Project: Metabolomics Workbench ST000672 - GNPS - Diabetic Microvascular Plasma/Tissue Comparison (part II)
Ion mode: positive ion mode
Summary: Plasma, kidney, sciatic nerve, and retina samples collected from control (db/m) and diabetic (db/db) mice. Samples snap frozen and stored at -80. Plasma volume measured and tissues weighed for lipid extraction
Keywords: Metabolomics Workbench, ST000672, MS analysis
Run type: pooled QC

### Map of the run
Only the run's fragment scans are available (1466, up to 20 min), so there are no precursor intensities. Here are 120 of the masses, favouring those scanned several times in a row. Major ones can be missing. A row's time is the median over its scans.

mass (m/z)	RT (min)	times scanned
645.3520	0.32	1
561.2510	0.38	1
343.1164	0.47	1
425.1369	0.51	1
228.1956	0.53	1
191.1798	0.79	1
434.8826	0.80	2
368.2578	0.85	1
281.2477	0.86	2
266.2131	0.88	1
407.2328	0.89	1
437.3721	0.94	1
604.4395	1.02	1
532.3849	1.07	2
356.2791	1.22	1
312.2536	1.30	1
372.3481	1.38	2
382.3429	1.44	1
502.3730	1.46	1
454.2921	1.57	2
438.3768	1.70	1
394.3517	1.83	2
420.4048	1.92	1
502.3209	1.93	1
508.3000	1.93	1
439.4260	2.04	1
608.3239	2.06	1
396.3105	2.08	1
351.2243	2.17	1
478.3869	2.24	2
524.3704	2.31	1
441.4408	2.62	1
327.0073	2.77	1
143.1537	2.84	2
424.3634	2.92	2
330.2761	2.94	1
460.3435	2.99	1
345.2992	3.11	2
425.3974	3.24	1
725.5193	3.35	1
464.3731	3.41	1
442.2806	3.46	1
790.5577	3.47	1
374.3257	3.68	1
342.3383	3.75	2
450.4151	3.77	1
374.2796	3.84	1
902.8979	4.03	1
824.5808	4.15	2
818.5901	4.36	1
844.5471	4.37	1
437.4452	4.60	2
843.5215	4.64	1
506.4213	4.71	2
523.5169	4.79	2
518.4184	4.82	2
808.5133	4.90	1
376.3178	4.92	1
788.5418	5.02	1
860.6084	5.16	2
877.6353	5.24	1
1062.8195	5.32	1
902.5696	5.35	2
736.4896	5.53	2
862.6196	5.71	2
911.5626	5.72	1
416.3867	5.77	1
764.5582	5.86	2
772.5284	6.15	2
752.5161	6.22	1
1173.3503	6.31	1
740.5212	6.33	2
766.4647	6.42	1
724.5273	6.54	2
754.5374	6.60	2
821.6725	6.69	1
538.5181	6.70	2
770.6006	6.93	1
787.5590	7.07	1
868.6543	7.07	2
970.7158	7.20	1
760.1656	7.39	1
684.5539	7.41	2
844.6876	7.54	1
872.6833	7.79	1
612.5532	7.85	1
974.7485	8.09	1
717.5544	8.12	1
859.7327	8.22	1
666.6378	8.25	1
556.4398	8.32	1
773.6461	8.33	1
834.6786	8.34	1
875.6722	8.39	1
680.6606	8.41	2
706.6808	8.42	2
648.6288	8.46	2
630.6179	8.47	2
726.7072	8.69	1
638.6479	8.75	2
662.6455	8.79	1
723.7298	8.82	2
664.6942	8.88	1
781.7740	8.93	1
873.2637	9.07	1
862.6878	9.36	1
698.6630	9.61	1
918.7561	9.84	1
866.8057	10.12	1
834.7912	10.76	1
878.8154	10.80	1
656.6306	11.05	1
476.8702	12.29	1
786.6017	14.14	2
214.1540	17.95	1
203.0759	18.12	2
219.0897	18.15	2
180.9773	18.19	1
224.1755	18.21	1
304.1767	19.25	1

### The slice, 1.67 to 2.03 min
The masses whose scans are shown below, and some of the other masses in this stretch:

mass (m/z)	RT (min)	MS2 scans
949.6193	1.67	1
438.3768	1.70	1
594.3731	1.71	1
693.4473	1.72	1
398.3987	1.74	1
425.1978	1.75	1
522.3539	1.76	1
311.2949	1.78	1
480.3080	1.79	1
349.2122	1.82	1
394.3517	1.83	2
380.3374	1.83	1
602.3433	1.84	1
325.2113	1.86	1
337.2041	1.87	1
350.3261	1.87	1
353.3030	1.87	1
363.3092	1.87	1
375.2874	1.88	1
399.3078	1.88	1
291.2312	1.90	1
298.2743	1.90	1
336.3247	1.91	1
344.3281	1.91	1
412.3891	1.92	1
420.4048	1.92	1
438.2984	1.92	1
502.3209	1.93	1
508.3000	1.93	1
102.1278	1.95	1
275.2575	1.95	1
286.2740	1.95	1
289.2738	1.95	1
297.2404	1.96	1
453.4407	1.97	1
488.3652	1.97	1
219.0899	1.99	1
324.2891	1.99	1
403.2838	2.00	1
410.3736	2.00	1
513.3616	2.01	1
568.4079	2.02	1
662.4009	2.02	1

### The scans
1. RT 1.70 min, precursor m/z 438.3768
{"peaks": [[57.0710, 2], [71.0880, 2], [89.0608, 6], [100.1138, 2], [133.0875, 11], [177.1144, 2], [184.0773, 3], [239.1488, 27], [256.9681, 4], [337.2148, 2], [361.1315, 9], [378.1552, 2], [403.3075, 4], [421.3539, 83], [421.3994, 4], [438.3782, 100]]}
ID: C23H52NO6+; most likely C23H48O6 as [M+NH4]+. No structure assigned. Class: Organooxygen compounds. This scan alone may not settle the call.
Possible structures for C23H48O6 [M+NH4]+ (probability):
2-[2-[2-[2-(2-tridecoxyethoxy)ethoxy]ethoxy]ethoxy]ethanol, CCCCCCCCCCCCCOCCOCCOCCOCCOCCO, p=0.18
other, p=0.82
Annotated peaks:
239.1488 C10H23O6+
421.3539 C23H49O6+ (loss of NH3)
438.3782 C23H52NO6+ precursor

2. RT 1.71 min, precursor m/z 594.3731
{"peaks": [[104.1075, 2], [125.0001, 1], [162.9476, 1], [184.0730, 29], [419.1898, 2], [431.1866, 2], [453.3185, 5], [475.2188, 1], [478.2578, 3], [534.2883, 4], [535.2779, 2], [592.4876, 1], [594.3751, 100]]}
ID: Tentatively the lipid PC 21:1;O (C29H56NO9P, [M+H]+).
Annotated peaks:
104.1075 C5H14NO+
184.0730 C5H15NO4P+
453.3185 C26H45O6+
478.2578 C22H41NO8P+
594.3751 C29H57NO9P+ precursor

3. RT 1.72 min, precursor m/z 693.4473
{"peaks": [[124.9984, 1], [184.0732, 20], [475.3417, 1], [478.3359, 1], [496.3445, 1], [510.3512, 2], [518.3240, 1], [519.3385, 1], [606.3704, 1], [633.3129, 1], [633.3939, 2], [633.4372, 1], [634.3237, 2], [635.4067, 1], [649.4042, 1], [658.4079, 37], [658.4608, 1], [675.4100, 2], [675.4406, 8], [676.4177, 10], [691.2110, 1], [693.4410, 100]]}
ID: Mass differences fit H2O to 675.4406. Candidate ion formulas, none certain: C41H61N2O7+, score 0.34. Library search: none.

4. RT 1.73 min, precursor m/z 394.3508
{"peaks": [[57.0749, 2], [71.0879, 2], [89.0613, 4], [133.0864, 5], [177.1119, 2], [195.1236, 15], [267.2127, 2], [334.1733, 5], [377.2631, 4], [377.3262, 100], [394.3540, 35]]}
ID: Mass differences fit NH3 to 377.3262. By mass alone: 133.0864 C6H13O3+. Candidate ion formulas, none certain: C25H48NS+, score 0.13. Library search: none.

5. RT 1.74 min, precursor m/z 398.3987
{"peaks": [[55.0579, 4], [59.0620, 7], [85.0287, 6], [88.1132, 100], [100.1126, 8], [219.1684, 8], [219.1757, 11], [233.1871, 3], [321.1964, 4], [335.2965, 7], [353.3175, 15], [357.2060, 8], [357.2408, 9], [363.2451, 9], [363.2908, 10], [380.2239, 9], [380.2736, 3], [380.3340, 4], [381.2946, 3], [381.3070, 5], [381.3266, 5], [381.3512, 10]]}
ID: Tentative composition C25H52NO2+.
Annotated peaks:
85.0287 C4H5O2+
88.1132 C5H14N+
100.1126 C6H14N+

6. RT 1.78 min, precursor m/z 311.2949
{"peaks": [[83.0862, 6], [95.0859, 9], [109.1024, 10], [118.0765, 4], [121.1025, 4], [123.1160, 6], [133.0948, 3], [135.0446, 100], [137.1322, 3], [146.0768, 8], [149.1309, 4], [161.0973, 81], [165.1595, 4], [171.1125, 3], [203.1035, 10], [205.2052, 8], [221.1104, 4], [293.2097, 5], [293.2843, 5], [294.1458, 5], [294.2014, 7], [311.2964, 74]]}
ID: Ion formula C20H39O2+; adduct and structure open. This scan alone may not settle the call.

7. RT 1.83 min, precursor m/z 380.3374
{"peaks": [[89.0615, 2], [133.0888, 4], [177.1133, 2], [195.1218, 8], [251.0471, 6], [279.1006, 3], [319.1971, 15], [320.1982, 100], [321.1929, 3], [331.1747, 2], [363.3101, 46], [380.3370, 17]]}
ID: Ion formula C20H46NO5+; adduct and structure open. This scan alone may not settle the call. Some main peaks are unassigned, so the spectrum may be mixed.

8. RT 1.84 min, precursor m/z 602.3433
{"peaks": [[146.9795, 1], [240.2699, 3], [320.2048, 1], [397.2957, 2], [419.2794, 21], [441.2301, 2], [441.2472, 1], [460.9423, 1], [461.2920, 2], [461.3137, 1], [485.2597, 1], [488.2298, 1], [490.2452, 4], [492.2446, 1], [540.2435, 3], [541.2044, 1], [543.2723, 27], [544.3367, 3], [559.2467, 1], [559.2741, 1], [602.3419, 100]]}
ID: Probably PC 20:1;O, C28H54NO9P, as [M+Na]+.
Annotated peaks:
240.2699 C16H34N+
461.2920 C27H41O6+
543.2723 C25H45NaO9P+ (loss of C3H9N)
602.3419 C28H54NNaO9P+ precursor

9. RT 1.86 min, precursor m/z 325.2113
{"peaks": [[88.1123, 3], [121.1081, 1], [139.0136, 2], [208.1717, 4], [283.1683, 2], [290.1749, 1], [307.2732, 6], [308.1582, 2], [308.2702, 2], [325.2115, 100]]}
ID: Mass differences fit H2O + NH3 to 290.1749. By mass alone: 139.0136 C5H3N2O3+, 88.1123 C5H14N+. No formula scored well. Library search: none.

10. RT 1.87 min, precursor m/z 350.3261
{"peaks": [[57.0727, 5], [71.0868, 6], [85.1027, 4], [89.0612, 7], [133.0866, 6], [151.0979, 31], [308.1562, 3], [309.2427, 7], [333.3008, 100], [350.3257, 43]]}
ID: Tentative composition C19H44NO4+. This scan alone may not settle the call.
Possible structures for C19H40O4 [M+NH4]+ (probability):
2-[2-(2-tridecoxyethoxy)ethoxy]ethanol, CCCCCCCCCCCCCOCCOCCOCCO, p=0.11
2-[2-[2-(11-methyldodecoxy)ethoxy]ethoxy]ethanol, CC(C)CCCCCCCCCCOCCOCCOCCO, p=0.03
other, p=0.86
Annotated peaks:
333.3008 C19H41O4+ (loss of NH3)
350.3257 C19H44NO4+ precursor

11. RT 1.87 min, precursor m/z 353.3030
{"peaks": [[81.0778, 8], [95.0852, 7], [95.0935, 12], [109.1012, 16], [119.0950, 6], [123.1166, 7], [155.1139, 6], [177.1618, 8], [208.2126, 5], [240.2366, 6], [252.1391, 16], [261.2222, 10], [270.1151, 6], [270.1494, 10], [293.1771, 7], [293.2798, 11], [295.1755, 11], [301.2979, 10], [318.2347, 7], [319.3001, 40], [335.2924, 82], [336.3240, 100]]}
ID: Ion formula C22H41O3+; adduct and structure open. This scan alone may not settle the call.

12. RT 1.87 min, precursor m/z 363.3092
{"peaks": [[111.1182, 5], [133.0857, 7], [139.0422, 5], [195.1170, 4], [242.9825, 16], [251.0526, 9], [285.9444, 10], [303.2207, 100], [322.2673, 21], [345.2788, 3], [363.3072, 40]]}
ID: Tentative composition C20H43O5+.

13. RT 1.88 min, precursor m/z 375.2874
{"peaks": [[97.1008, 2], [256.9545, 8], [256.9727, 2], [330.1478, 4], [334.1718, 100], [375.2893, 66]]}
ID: Ion formula C22H40NaO3+; adduct and structure open. This ion alone may not settle the call.

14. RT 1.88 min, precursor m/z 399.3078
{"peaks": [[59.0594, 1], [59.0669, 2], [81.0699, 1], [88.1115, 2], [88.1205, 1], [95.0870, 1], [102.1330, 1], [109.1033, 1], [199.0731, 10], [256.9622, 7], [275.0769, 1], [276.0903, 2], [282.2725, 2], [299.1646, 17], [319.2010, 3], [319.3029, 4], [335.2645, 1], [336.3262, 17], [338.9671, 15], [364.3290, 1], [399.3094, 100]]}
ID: Ion formula C21H44NaO5+; adduct and structure open. This ion alone may not settle the call.

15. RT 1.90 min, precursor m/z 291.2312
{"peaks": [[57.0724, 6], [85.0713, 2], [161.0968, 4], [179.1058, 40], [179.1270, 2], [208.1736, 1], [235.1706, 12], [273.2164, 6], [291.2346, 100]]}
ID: Mass differences fit C4H8 to 235.1706. Candidate ion formulas, none certain: C19H31O2+, score 0.72. If right, neutral C19H30O2, [M+H]+. Assuming C19H31O2+: fragment formulas: 235.1706 C15H23O2+, 179.1058 C11H15O2+, 161.0968 C11H13O+. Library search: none.

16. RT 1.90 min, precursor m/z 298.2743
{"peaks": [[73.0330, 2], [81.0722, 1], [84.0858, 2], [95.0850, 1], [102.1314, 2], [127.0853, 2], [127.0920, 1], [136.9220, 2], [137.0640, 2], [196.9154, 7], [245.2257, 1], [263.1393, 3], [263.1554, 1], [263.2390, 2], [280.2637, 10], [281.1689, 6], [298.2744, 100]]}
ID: Ion formula C18H36NO2+; adduct and structure open.

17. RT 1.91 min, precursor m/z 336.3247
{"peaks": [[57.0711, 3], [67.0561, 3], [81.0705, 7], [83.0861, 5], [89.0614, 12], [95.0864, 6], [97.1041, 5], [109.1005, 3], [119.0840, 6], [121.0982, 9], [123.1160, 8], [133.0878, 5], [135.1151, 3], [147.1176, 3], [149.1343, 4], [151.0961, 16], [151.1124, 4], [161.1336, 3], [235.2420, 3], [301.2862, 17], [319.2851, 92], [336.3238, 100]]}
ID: Tentative composition C22H42NO+.

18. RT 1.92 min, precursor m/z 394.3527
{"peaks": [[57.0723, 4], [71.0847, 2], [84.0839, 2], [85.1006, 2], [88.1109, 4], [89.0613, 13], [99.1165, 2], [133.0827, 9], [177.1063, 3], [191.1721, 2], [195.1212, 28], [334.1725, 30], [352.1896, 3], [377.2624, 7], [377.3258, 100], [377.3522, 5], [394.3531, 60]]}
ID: C21H48NO5+; most likely C21H44O5 as [M+NH4]+. No structure assigned. This scan alone may not settle the call.
Possible structures for C21H44O5 [M+NH4]+ (probability):
2-[2-[2-(2-tridecoxyethoxy)ethoxy]ethoxy]ethanol, CCCCCCCCCCCCCOCCOCCOCCOCCO, p=0.21
other, p=0.79
Annotated peaks:
377.3258 C21H45O5+ (loss of NH3)
394.3531 C21H48NO5+ precursor

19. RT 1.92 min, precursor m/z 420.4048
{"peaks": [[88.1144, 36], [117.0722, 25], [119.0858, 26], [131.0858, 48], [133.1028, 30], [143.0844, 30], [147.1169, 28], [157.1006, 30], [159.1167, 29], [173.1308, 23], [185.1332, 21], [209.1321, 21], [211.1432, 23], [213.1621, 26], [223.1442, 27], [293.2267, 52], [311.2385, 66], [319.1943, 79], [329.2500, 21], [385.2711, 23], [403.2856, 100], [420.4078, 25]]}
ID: By mass alone: 159.1167 C12H15+, 147.1169 C11H15+, 131.0858 C10H11+, 119.0858 C9H11+. No formula scored well. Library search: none.

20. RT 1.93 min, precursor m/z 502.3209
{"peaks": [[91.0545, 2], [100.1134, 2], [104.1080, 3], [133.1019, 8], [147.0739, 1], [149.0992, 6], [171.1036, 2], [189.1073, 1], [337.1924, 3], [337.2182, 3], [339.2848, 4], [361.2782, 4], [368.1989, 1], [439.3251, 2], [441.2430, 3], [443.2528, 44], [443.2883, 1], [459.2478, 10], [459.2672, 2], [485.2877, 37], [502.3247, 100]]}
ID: By mass alone: 133.1019 C10H13+, 104.1080 C5H14NO+. No formula scored well. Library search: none.

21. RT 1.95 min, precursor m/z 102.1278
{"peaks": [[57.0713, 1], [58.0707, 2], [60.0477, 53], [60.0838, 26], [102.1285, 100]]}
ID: Tentative composition C6H16N+.

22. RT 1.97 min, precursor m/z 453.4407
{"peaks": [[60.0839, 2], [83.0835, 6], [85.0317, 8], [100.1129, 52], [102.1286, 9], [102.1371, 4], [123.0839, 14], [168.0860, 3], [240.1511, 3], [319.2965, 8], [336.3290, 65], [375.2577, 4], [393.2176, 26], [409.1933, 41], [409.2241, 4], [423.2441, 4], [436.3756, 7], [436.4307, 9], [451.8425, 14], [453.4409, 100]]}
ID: By mass alone: 102.1286 C6H16N+, 100.1129 C6H14N+. No formula scored well. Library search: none.

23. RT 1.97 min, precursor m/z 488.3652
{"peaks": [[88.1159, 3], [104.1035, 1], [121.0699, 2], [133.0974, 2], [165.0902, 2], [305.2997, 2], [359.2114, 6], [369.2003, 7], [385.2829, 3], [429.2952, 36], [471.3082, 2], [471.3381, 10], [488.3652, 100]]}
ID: Mass differences fit NH3 to 471.3381, C3H9N to 429.2952. Candidate ion formulas, none certain: C29H50N3OS+, score 0.17; C30H51NO2P+, score 0.16. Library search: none.

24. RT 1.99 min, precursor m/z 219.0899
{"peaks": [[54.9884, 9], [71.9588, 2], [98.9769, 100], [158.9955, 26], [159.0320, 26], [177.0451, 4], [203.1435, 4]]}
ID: Reads as metal adduct ion.

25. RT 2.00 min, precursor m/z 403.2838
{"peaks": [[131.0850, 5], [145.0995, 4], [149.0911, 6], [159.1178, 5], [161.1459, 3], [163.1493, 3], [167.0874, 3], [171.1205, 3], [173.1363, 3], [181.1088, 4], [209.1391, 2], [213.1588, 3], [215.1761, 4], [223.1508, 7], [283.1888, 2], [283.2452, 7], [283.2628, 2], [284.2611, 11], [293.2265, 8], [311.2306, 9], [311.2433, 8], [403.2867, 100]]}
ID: Tentative composition C25H39O4+.

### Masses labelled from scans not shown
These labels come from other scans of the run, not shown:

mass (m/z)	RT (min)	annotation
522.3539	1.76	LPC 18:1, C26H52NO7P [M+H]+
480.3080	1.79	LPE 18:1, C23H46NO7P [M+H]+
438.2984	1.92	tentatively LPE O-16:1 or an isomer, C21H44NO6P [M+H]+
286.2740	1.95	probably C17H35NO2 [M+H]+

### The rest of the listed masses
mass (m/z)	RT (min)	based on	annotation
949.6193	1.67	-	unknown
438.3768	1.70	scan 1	probably C23H48O6 [M+NH4]+
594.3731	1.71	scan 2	tentatively PC 21:1;O, C29H56NO9P [M+H]+
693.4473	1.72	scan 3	unknown
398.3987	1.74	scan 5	tentatively C25H52NO2+
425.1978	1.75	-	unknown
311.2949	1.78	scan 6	probably C20H39O2+
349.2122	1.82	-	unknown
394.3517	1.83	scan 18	probably C21H44O5 [M+NH4]+
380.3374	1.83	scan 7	probably C20H46NO5+ (the spectrum may be mixed)
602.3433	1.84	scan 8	likely PC 20:1;O, C28H54NO9P [M+Na]+
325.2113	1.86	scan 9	unknown
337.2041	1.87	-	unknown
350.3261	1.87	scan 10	tentatively C19H44NO4+
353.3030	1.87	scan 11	probably C22H41O3+
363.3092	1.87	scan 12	tentatively C20H43O5+
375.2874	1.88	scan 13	probably C22H40NaO3+
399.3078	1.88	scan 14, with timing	probably [M+Na]+ of the molecule that gives 394.3517 (C21H44O5)
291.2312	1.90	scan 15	unknown
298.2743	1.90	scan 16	probably C18H36NO2+
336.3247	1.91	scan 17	tentatively C22H42NO+
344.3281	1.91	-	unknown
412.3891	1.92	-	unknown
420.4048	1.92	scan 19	unknown
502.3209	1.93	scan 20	unknown
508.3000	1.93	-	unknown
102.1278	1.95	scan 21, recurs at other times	tentatively C6H16N+ (perhaps background, or a peak's tail)
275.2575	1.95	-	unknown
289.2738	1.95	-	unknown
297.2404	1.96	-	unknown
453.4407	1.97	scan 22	unknown
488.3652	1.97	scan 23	unknown
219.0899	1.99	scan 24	probably a metal adduct ion
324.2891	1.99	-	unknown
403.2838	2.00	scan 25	tentatively C25H39O4+
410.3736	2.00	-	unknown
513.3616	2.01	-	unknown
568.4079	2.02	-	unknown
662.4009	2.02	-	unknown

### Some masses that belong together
- At 1.83 min, 2 masses probably come from one molecule, C21H44O5: 394.3517 [M+NH4]+ and 399.3078 [M+Na]+.